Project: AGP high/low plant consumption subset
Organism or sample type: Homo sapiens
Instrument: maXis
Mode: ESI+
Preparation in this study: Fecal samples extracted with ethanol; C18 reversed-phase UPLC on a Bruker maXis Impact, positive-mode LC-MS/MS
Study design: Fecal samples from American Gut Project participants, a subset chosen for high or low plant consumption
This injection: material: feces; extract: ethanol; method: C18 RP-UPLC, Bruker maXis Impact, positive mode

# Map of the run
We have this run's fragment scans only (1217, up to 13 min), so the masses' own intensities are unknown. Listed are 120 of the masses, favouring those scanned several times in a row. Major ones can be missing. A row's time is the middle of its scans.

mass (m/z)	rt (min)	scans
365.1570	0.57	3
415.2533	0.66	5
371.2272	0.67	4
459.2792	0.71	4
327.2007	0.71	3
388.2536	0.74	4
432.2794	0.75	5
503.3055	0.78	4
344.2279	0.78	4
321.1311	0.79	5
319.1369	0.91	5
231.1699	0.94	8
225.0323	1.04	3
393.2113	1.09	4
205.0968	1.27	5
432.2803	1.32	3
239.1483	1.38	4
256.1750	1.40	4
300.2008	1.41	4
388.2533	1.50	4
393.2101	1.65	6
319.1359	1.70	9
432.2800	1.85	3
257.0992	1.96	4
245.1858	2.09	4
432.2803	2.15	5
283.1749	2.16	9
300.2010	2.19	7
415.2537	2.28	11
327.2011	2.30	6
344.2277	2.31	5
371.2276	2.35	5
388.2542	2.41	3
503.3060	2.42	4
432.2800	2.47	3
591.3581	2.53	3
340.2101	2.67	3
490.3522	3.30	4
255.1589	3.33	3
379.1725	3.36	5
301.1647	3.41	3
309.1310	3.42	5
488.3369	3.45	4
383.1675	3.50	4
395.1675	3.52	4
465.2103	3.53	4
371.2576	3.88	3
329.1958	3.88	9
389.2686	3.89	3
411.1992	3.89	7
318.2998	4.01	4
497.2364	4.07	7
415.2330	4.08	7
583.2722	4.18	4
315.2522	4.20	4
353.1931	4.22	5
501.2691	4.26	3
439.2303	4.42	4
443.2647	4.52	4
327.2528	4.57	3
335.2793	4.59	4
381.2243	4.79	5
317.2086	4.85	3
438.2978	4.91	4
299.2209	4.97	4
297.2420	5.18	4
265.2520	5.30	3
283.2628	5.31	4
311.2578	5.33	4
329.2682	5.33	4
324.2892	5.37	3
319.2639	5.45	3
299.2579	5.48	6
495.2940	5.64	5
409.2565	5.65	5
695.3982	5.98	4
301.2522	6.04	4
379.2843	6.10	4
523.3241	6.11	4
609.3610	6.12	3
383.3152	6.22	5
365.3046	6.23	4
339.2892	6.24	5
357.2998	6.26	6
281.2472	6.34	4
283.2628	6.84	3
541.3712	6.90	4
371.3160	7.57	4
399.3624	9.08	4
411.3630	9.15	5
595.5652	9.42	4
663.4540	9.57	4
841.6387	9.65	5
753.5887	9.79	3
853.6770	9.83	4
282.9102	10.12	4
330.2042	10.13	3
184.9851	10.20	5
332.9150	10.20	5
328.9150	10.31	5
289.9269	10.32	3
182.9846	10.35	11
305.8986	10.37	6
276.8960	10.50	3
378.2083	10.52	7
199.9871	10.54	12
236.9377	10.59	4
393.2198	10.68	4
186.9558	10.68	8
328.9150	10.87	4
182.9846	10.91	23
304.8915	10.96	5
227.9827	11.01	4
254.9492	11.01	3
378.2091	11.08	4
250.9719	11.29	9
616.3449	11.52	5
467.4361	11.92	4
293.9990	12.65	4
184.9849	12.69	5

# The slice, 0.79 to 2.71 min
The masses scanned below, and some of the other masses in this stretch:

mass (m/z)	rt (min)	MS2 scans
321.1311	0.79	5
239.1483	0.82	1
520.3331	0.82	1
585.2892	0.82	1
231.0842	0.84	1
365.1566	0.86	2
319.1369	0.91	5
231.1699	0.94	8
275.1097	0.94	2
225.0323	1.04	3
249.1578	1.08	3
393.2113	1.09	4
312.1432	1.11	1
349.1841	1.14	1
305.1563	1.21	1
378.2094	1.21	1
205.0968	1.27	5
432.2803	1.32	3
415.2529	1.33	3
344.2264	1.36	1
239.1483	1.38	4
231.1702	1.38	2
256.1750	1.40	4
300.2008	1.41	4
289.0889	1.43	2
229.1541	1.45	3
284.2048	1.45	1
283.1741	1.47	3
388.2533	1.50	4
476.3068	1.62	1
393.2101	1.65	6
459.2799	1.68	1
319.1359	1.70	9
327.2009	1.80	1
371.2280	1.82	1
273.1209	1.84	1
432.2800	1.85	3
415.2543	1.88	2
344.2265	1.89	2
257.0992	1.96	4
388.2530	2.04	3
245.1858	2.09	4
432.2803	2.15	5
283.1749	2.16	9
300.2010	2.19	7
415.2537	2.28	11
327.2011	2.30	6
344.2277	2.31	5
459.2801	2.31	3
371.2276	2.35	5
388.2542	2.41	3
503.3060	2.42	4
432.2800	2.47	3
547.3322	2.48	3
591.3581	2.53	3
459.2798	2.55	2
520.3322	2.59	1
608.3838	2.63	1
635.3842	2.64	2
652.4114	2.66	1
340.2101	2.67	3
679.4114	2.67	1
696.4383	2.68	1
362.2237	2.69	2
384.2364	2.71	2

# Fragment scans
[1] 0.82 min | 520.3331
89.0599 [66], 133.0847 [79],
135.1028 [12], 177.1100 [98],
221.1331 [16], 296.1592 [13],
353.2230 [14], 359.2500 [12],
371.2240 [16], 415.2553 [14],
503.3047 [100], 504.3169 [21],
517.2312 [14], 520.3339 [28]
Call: [M+NH4]+ of C22H46O12, probably undecaethylene glycol, OCCOCCOCCOCCOCCOCCOCCOCCOCCOCCOCCO. Likely class: Organooxygen compounds.
Possible structures for C22H46O12 [M+NH4]+ (probability):
- undecaethylene glycol, OCCOCCOCCOCCOCCOCCOCCOCCOCCOCCOCCO 0.85
- something else 0.15
Peak assignments:
- 89.0599: C4H9O2+
- 133.0847: C6H13O3+
- 371.2240: C16H35O9+
- 415.2553: C21H37NO7+•
- 503.3047: C22H47O12+ (loss of NH3)
- 520.3339: C22H50NO12+ (precursor)

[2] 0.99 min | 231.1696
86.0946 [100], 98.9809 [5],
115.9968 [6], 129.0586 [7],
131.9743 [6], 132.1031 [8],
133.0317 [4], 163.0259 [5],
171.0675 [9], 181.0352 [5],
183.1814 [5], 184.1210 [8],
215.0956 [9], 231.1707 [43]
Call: C11H23N2O3+; most likely C11H22N2O3 as [M+H]+. No structure assigned. Much of the strong signal is not assigned to this ion.

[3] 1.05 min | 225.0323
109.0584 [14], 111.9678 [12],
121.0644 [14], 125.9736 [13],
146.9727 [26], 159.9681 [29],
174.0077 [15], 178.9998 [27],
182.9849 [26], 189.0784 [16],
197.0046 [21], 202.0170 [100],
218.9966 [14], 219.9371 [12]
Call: Losses from the precursor: C3H6 to 182.9849. Low-mass fragments fit 121.0644 C8H9O+.

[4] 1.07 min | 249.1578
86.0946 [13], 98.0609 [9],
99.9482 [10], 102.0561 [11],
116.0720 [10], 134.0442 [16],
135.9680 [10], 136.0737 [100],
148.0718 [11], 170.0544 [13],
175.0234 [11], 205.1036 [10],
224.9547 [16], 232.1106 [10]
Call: Best ion formula, uncertain: C12H22N2NaO2+. Another ion of the same compound would help confirm this.

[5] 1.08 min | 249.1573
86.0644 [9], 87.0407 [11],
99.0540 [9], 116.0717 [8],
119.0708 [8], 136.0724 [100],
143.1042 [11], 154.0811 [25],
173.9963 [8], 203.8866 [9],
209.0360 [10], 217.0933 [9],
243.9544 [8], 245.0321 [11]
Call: Best ion formula, uncertain: C12H22N2NaO2+. Another ion of the same compound would help confirm this.
Peak assignments:
- 99.0540: C4H7N2O+
- 136.0724: C6H11NNaO+

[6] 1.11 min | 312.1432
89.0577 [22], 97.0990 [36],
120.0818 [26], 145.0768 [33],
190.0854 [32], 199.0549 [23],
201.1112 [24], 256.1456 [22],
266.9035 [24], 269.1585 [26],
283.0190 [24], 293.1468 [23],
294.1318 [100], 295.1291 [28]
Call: Best ion formula, uncertain: C15H22NO6+. Much of the strong signal is not assigned to this ion.

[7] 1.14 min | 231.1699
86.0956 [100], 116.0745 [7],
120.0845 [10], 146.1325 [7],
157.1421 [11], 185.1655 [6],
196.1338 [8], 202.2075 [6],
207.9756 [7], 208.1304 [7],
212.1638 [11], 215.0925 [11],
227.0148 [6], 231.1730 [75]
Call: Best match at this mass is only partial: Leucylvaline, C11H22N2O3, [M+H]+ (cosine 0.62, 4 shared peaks). Candidate ion formulas, none certain: C11H23N2O3+, score 0.15. Low-mass fragments fit 86.0956 C5H12N+.

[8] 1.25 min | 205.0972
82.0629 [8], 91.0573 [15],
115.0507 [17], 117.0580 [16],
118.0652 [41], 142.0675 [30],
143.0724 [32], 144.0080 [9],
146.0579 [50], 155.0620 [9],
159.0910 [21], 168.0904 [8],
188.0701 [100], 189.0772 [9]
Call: [M+H]+ of C11H12N2O2, probably Tryptophan, NC(Cc1c[nH]c2ccccc12)C(=O)O. Likely class: Indoles and derivatives. This scan alone may not settle the call.
Possible structures for C11H12N2O2 [M+H]+ (probability):
- Tryptophan, NC(Cc1c[nH]c2ccccc12)C(=O)O 0.79
- something else 0.21
Peak assignments:
- 118.0652: C8H8N+ (loss of C3H5NO2)
- 143.0724: C10H9N+•
- 159.0910: C10H11N2+ tryptophan immonium
- 188.0701: C11H10NO2+ (loss of NH3)

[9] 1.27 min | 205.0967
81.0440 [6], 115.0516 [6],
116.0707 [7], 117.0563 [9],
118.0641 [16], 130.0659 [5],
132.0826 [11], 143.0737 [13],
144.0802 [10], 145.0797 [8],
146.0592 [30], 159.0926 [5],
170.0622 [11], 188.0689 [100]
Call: C11H13N2O2+; most likely C11H12N2O2 as [M+H]+. No structure assigned. This scan alone may not settle the call.
Possible structures for C11H12N2O2 [M+H]+ (probability):
- Tryptophan, NC(Cc1c[nH]c2ccccc12)C(=O)O 0.32
- 2-(1H-indol-3-ylmethylamino)acetic acid, O=C(O)CNCc1c[nH]c2ccccc12 0.12
- something else 0.56
Peak assignments:
- 81.0440: C4H5N2+
- 116.0707: C5H10NO2+ (loss of C6H3N)
- 118.0641: C8H8N+ (loss of C3H5NO2)
- 144.0802: C10H10N+ (loss of CH3NO2)
- 146.0592: C9H8NO+ (loss of C2H5NO)
- 188.0689: C11H10NO2+ (loss of NH3)

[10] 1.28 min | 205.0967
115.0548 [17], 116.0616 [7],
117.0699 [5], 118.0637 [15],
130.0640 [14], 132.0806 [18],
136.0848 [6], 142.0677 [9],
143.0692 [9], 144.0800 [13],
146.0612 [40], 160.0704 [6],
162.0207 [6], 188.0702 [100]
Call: C11H13N2O2+; most likely C11H12N2O2 as [M+H]+. No structure assigned. This scan alone may not settle the call.
Possible structures for C11H12N2O2 [M+H]+ (probability):
- Tryptophan, NC(Cc1c[nH]c2ccccc12)C(=O)O 0.32
- 2-(1H-indol-3-ylmethylamino)acetic acid, O=C(O)CNCc1c[nH]c2ccccc12 0.12
- something else 0.56
Peak assignments:
- 117.0699: C9H9+ (loss of C2H4N2O2)
- 118.0637: C8H8N+ (loss of C3H5NO2)
- 130.0640: C9H8N+ (loss of C2H5NO2)
- 132.0806: C9H10N+ (loss of C2H3NO2)
- 144.0800: C10H10N+ (loss of CH3NO2)
- 188.0702: C11H10NO2+ (loss of NH3)

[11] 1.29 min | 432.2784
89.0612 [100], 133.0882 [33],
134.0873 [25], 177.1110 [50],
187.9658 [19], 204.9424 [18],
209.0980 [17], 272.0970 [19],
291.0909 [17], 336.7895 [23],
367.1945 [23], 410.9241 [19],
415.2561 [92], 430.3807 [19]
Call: Best ion formula, uncertain: C18H42NO10+. The call may need more than this one scan.

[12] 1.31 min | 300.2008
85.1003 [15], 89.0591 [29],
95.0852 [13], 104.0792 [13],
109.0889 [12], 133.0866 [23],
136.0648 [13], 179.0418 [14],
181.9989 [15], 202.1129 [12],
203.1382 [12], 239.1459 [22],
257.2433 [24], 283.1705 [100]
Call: Low-mass fragments fit 95.0852 C7H11+, 89.0591 C4H9O2+, 85.1003 C6H13+.

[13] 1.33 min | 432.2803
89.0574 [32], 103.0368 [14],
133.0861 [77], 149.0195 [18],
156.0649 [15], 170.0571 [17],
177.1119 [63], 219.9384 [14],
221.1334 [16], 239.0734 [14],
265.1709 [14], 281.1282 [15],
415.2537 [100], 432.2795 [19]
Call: Best ion formula, uncertain: C18H42NO10+. Another ion of the same compound would help confirm this.

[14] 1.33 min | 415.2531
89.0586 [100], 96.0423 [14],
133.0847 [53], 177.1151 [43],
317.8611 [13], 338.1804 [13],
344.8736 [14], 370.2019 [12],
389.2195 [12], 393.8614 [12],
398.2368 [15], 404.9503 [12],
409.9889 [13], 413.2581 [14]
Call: [M+H]+ of C18H38O10, probably Nonaethylene glycol, OCCOCCOCCOCCOCCOCCOCCOCCOCCO. Much of the strong signal is not assigned to this ion.

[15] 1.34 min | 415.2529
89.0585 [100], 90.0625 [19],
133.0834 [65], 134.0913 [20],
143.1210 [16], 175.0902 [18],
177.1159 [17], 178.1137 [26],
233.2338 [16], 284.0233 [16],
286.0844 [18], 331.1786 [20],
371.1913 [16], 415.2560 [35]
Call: [M+H]+ of C18H38O10, probably Nonaethylene glycol, OCCOCCOCCOCCOCCOCCOCCOCCOCCO. Much of the strong signal is not assigned to this ion.

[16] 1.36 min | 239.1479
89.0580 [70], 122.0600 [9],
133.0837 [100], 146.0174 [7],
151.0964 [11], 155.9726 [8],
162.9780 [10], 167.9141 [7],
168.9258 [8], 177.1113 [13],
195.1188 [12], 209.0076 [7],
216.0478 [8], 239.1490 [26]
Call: Composition C10H23O6+; not identified further. This scan alone may not settle the call. Much of the strong signal is not assigned to this ion.

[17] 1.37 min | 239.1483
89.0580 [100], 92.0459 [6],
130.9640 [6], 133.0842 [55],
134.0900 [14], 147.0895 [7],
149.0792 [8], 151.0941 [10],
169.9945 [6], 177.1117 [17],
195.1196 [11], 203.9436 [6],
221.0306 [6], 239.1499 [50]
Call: Composition C10H23O6+; not identified further. This scan alone may not settle the call. Much of the strong signal is not assigned to this ion.

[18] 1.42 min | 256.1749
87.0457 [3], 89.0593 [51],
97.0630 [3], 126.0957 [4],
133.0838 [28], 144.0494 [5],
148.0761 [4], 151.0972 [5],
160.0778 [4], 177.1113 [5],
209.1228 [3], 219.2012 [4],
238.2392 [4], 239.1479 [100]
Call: [M+NH4]+ of C10H22O6, probably pentaethylene glycol, OCCOCCOCCOCCOCCO. This scan alone may not settle the call.
Possible structures for C10H22O6 [M+NH4]+ (probability):
- pentaethylene glycol, OCCOCCOCCOCCOCCO 0.82
- something else 0.18
Peak assignments:
- 89.0593: C4H9O2+
- 177.1113: C8H17O4+
- 239.1479: C10H23O6+ (loss of NH3)

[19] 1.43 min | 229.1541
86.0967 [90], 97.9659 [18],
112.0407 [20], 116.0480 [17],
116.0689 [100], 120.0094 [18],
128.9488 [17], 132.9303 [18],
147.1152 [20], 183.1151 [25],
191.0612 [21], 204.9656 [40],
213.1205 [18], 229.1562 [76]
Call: Low-mass fragments fit 147.1152 C11H15+, 86.0967 C5H12N+.

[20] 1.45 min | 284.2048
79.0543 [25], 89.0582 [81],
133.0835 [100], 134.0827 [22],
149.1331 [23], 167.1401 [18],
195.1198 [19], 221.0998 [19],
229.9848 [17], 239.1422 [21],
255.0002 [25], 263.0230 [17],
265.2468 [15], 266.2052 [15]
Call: Low-mass fragments fit 79.0543 C6H7+.

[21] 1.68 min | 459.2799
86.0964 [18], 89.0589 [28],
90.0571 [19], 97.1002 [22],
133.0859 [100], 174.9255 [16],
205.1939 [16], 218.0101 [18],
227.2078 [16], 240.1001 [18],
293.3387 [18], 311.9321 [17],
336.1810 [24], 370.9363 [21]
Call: Low-mass fragments fit 133.0859 C6H13O3+, 97.1002 C7H13+, 89.0589 C4H9O2+, 86.0964 C5H12N+.

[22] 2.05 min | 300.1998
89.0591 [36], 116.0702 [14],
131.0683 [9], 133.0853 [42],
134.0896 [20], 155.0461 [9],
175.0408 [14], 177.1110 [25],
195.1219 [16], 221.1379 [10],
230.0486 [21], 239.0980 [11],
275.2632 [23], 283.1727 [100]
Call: Tentatively Hexaethylene glycol, OCCOCCOCCOCCOCCOCCO (C12H26O7, [M+NH4]+). This scan alone may not settle the call.
Possible structures for C12H26O7 [M+NH4]+ (probability):
- Hexaethylene glycol, OCCOCCOCCOCCOCCOCCO 0.52
- something else 0.48
Peak assignments:
- 89.0591: C4H9O2+
- 133.0853: C6H13O3+
- 195.1219: C8H19O5+
- 221.1379: C10H21O5+
- 283.1727: C12H27O7+ (loss of NH3)

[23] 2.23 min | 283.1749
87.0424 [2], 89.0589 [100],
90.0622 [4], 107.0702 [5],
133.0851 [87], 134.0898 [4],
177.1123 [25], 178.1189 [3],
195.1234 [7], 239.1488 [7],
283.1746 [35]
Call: Appears at about the same time as scan 22, and the two masses fit one molecule, C12H26O7, as [M+NH4]+ there and [M+H]+ here. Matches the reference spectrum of Hexaethylene glycol. Formula C12H26O7, ion [M+H]+, structure OCCOCCOCCOCCOCCOCCO. Stereochemistry is not determined. Compound class: Organic oxygen compounds > Organooxygen compounds.
Peak assignments:
- 89.0589: C4H9O2+
- 133.0851: C6H13O3+
- 283.1746: C12H27O7+ (precursor)

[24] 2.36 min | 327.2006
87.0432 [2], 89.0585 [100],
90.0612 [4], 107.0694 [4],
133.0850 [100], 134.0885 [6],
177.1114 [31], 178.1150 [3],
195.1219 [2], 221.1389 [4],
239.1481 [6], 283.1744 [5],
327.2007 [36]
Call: Composition C14H31O8+; not identified further. Likely class: Organooxygen compounds. May be an in-source fragment.
Peak assignments:
- 89.0585: C4H9O2+
- 133.0850: C6H13O3+
- 177.1114: C8H17O4+
- 239.1481: C10H23O6+ (loss of C4H8O2)
- 283.1744: C12H27O7+ (loss of C2H4O)
- 327.2007: C14H31O8+ (precursor)

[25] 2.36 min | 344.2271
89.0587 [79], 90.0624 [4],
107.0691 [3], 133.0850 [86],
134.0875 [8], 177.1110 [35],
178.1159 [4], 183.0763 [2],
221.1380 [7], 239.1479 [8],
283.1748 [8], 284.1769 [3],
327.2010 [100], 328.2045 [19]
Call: [M+NH4]+ of C14H30O8, probably heptaethylene glycol, OCCOCCOCCOCCOCCOCCOCCO. Likely class: Organooxygen compounds.
Possible structures for C14H30O8 [M+NH4]+ (probability):
- heptaethylene glycol, OCCOCCOCCOCCOCCOCCOCCO 0.78
- something else 0.22
Peak assignments:
- 89.0587: C4H9O2+
- 133.0850: C6H13O3+
- 177.1110: C8H17O4+
- 239.1479: C10H23O6+
- 283.1748: C12H27O7+ (loss of C2H7NO)
- 327.2010: C14H31O8+ (loss of NH3)

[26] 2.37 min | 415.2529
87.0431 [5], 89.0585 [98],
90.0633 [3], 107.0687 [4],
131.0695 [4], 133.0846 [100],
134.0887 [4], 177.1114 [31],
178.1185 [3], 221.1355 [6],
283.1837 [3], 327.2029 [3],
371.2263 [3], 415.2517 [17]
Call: C18H39O10+; most likely C18H38O10 as [M+H]+. No structure assigned. Likely class: Organooxygen compounds.
Peak assignments:
- 87.0431: C4H7O2+
- 89.0585: C4H9O2+
- 107.0687: C4H11O3+
- 131.0695: C6H11O3+
- 133.0846: C6H13O3+
- 177.1114: C8H17O4+
- 415.2517: C18H39O10+ (precursor)

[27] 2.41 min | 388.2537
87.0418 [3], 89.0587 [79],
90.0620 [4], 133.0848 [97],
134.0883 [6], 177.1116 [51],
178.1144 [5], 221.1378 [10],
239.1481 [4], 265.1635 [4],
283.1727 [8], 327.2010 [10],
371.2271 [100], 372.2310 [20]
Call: Octaethylene glycol, OCCOCCOCCOCCOCCOCCOCCOCCO or a close isomer (C16H34O9, [M+NH4]+). Likely class: Organooxygen compounds.
Possible structures for C16H34O9 [M+NH4]+ (probability):
- Octaethylene glycol, OCCOCCOCCOCCOCCOCCOCCOCCO 0.45
- something else 0.55
Peak assignments:
- 89.0587: C4H9O2+
- 133.0848: C6H13O3+
- 177.1116: C8H17O4+
- 239.1481: C10H23O6+
- 283.1727: C12H27O7+
- 327.2010: C14H31O8+ (loss of C2H7NO)
- 371.2271: C16H35O9+ (loss of NH3)

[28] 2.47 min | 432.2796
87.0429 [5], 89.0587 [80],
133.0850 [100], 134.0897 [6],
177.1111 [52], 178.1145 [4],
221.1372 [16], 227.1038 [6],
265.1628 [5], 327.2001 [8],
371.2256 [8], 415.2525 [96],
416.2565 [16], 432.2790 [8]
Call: Nonaethylene glycol, OCCOCCOCCOCCOCCOCCOCCOCCOCCO or a close isomer (C18H38O10, [M+NH4]+). Likely class: Organooxygen compounds.
Possible structures for C18H38O10 [M+NH4]+ (probability):
- Nonaethylene glycol, OCCOCCOCCOCCOCCOCCOCCOCCOCCO 0.43
- something else 0.57
Peak assignments:
- 87.0429: C4H7O2+
- 89.0587: C4H9O2+
- 133.0850: C6H13O3+
- 177.1111: C8H17O4+
- 221.1372: C10H21O5+
- 327.2001: C14H31O8+
- 371.2256: C16H35O9+ (loss of C2H7NO)
- 415.2525: C18H39O10+ (loss of NH3)
- 432.2790: C18H42NO10+ (precursor)

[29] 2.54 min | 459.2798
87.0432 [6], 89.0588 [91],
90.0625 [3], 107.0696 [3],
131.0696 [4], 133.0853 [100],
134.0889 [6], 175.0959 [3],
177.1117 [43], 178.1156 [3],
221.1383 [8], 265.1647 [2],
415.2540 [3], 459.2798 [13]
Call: [M+H]+ of decaethylene glycol (C20H42O11); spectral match. OCCOCCOCCOCCOCCOCCOCCOCCOCCOCCO No standard was run, so an isomer is possible. (Organic oxygen compounds / Organooxygen compounds).
Peak assignments:
- 87.0432: C4H7O2+
- 89.0588: C4H9O2+
- 107.0696: C4H11O3+
- 131.0696: C6H11O3+
- 133.0853: C6H13O3+
- 175.0959: C8H15O4+
- 177.1117: C8H17O4+
- 459.2798: C20H43O11+ (precursor)

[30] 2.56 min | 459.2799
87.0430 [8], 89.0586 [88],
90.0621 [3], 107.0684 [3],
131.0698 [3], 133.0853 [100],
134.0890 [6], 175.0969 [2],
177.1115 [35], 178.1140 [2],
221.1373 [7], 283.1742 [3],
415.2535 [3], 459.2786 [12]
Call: decaethylene glycol, C20H42O11, [M+H]+, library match (level 2). SMILES OCCOCCOCCOCCOCCOCCOCCOCCOCCOCCO. Class: Organooxygen compounds.
Peak assignments:
- 87.0430: C4H7O2+
- 89.0586: C4H9O2+
- 131.0698: C6H11O3+
- 133.0853: C6H13O3+
- 177.1115: C8H17O4+
- 221.1373: C10H21O5+
- 283.1742: C12H27O7+
- 459.2786: C20H43O11+ (precursor)

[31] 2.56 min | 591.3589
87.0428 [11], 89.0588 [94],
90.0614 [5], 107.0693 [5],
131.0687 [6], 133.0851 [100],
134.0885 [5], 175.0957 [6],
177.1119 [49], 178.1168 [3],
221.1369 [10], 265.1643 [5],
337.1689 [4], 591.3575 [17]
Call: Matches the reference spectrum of HO-PEG13-OH. Formula C26H54O14, ion [M+H]+, structure C(COCCOCCO)OCCOCCOCCOCCOCCOCCOCCOCCOCCOCCO.
Peak assignments:
- 87.0428: C4H7O2+
- 89.0588: C4H9O2+
- 131.0687: C6H11O3+
- 133.0851: C6H13O3+
- 175.0957: C8H15O4+
- 177.1119: C8H17O4+
- 221.1369: C10H21O5+
- 265.1643: C12H25O6+
- 591.3575: C26H55O14+ (precursor)

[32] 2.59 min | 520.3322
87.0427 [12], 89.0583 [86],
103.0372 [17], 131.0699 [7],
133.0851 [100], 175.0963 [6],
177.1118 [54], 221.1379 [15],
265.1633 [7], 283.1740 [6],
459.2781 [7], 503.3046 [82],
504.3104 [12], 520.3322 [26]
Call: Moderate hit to undecaethylene glycol, C(COCCOCCOCCOCCOCCO)OCCOCCOCCOCCOCCO; C22H46O12 as [M+NH4]+. The formula is firmer than the structure. Class: Organic oxygen compounds > Organooxygen compounds.
Peak assignments:
- 87.0427: C4H7O2+
- 89.0583: C4H9O2+
- 131.0699: C6H11O3+
- 133.0851: C6H13O3+
- 175.0963: C8H15O4+
- 177.1118: C8H17O4+
- 221.1379: C10H21O5+
- 503.3046: C22H47O12+ (loss of NH3)

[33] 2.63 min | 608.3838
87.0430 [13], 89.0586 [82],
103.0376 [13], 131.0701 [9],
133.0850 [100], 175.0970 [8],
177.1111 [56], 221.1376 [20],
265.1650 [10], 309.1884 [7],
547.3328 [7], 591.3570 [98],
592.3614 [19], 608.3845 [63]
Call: [M+NH4]+ of C26H54O14. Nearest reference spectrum HO-PEG13-OH, OCCOCCOCCOCCOCCOCCOCCOCCOCCOCCOCCOCCOCCO; the fit is partial, so an isomer is as likely.
Peak assignments:
- 87.0430: C4H7O2+
- 89.0586: C4H9O2+
- 133.0850: C6H13O3+
- 177.1111: C8H17O4+
- 221.1376: C10H21O5+
- 608.3845: C26H58NO14+ (precursor)

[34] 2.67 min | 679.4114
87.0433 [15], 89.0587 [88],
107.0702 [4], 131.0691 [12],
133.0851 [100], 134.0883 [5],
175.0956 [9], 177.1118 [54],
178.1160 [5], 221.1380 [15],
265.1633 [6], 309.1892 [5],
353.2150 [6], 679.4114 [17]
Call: Composition C30H63O16+; not identified further. Likely class: Organooxygen compounds.
Peak assignments:
- 87.0433: C4H7O2+
- 89.0587: C4H9O2+
- 131.0691: C6H11O3+
- 133.0851: C6H13O3+
- 175.0956: C8H15O4+
- 177.1118: C8H17O4+
- 221.1380: C10H21O5+
- 265.1633: C12H25O6+
- 309.1892: C14H29O7+
- 353.2150: C16H33O8+
- 679.4114: C30H63O16+ (precursor)

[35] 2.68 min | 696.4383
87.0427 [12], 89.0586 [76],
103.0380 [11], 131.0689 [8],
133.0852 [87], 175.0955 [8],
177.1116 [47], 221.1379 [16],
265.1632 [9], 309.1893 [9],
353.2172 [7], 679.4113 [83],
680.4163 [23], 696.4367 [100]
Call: [M+NH4]+ of C30H62O16, probably HO-PEG15-OH, OCCOCCOCCOCCOCCOCCOCCOCCOCCOCCOCCOCCOCCOCCOCCO. Likely class: Organooxygen compounds.
Possible structures for C30H62O16 [M+NH4]+ (probability):
- HO-PEG15-OH, OCCOCCOCCOCCOCCOCCOCCOCCOCCOCCOCCOCCOCCOCCOCCO 0.75
- something else 0.25
Peak assignments:
- 87.0427: C4H7O2+
- 89.0586: C4H9O2+
- 103.0380: C4H7O3+
- 131.0689: C6H11O3+
- 133.0852: C6H13O3+
- 175.0955: C8H15O4+
- 177.1116: C8H17O4+
- 221.1379: C10H21O5+
- 265.1632: C12H25O6+
- 309.1893: C14H29O7+
- 696.4367: C30H66NO16+ (precursor)

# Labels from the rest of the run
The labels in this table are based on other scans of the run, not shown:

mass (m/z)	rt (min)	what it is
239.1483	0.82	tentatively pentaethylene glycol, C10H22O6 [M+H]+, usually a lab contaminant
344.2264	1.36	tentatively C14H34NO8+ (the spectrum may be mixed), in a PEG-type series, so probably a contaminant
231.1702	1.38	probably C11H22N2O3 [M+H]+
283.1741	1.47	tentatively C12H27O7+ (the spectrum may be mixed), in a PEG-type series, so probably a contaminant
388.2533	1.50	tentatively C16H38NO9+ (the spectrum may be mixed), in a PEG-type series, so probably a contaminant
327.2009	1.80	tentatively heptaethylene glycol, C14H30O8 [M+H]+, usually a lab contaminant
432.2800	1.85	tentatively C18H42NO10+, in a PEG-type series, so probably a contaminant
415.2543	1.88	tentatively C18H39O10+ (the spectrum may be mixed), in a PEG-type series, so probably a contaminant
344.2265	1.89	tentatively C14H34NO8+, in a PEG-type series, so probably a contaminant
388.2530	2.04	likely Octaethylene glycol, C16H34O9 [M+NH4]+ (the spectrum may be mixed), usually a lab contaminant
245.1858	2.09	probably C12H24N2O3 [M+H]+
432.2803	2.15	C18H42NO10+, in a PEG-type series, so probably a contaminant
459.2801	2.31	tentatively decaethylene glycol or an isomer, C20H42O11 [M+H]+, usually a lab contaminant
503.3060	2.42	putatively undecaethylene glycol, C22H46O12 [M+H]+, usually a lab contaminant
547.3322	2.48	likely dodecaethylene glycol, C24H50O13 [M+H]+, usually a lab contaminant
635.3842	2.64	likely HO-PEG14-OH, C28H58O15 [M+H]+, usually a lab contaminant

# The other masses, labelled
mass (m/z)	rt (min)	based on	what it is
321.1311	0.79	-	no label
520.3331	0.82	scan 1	likely undecaethylene glycol, C22H46O12 [M+NH4]+, usually a lab contaminant
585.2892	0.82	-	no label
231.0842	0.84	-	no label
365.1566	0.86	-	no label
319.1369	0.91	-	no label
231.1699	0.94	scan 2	probably C11H22N2O3 [M+H]+ (the spectrum may be mixed)
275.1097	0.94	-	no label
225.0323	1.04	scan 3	no label
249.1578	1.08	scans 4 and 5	tentatively C12H22N2NaO2+
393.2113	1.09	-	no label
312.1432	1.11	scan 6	tentatively C15H22NO6+ (the spectrum may be mixed)
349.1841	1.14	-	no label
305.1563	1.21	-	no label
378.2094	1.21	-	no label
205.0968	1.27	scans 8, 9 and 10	likely Tryptophan, C11H12N2O2 [M+H]+
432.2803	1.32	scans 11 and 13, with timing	probably [M+NH4]+ of the molecule that gives 415.2529 (likely Nonaethylene glycol), usually a lab contaminant
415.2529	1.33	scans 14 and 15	likely Nonaethylene glycol, C18H38O10 [M+H]+ (the spectrum may be mixed), usually a lab contaminant
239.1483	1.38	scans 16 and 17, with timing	probably [M+H]+ of the molecule that gives 256.1750 (likely pentaethylene glycol), usually a lab contaminant
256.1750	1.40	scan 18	likely pentaethylene glycol, C10H22O6 [M+NH4]+, usually a lab contaminant
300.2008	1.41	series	likely a PEG-type polymer or detergent, one of a series with steps of C2H4O
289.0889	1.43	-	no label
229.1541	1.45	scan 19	no label
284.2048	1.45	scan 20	no label
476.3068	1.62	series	likely a PEG-type polymer or detergent, one of a series with steps of C2H4O
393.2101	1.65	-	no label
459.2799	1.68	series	likely a PEG-type polymer or detergent, one of a series with steps of C2H4O
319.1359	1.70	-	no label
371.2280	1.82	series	likely a PEG-type polymer or detergent, one of a series with steps of C2H4O
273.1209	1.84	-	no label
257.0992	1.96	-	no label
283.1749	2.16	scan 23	putatively Hexaethylene glycol, C12H26O7 [M+H]+, usually a lab contaminant
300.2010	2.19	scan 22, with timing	probably [M+NH4]+ of the molecule that gives 283.1749 (putatively Hexaethylene glycol), usually a lab contaminant
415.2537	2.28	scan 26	probably C18H38O10 [M+H]+, in a PEG-type series, so probably a contaminant
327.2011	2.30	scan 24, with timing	probably [M+H]+ of the molecule that gives 344.2277 (likely heptaethylene glycol), usually a lab contaminant
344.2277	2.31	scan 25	likely heptaethylene glycol, C14H30O8 [M+NH4]+, usually a lab contaminant
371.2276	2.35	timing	probably [M+H]+ of the molecule that gives 388.2542 (Octaethylene glycol or an isomer), usually a lab contaminant
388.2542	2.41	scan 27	Octaethylene glycol or an isomer, C16H34O9 [M+NH4]+, usually a lab contaminant
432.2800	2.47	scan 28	Nonaethylene glycol or an isomer, C18H38O10 [M+NH4]+, usually a lab contaminant
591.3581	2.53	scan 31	putatively HO-PEG13-OH, C26H54O14 [M+H]+, usually a lab contaminant
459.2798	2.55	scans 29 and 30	putatively decaethylene glycol, C20H42O11 [M+H]+, usually a lab contaminant
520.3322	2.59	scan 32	tentatively undecaethylene glycol or an isomer, C22H46O12 [M+NH4]+, usually a lab contaminant
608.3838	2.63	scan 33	tentatively HO-PEG13-OH or an isomer, C26H54O14 [M+NH4]+, usually a lab contaminant
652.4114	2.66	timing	probably [M+NH4]+ of the molecule that gives 635.3842 (likely HO-PEG14-OH), usually a lab contaminant
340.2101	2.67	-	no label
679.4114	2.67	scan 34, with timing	probably [M+H]+ of the molecule that gives 696.4383 (likely HO-PEG15-OH), usually a lab contaminant
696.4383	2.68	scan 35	likely HO-PEG15-OH, C30H62O16 [M+NH4]+, usually a lab contaminant
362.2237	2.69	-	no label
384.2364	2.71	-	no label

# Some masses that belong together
- At 1.33 min, 2 masses probably come from one molecule, likely Nonaethylene glycol (C18H38O10), usually a lab contaminant: 415.2529 [M+H]+ and 432.2803 [M+NH4]+.
- At 1.40 min, 2 masses probably come from one molecule, likely pentaethylene glycol (C10H22O6), usually a lab contaminant: 256.1750 [M+NH4]+ and 239.1483 [M+H]+.
- At 2.16 min, 2 masses probably come from one molecule, putatively Hexaethylene glycol (C12H26O7), usually a lab contaminant: 283.1749 [M+H]+ and 300.2010 [M+NH4]+.
- At 2.31 min, 2 masses probably come from one molecule, likely heptaethylene glycol (C14H30O8), usually a lab contaminant: 344.2277 [M+NH4]+ and 327.2011 [M+H]+.
- At 2.41 min, 2 masses probably come from one molecule, Octaethylene glycol or an isomer (C16H34O9), usually a lab contaminant: 388.2542 [M+NH4]+ and 371.2276 [M+H]+.
- At 2.64 min, 2 masses probably come from one molecule, likely HO-PEG14-OH (C28H58O15), usually a lab contaminant: 635.3842 [M+H]+ and 652.4114 [M+NH4]+.
- At 2.68 min, 2 masses probably come from one molecule, likely HO-PEG15-OH (C30H62O16), usually a lab contaminant: 696.4383 [M+NH4]+ and 679.4114 [M+H]+.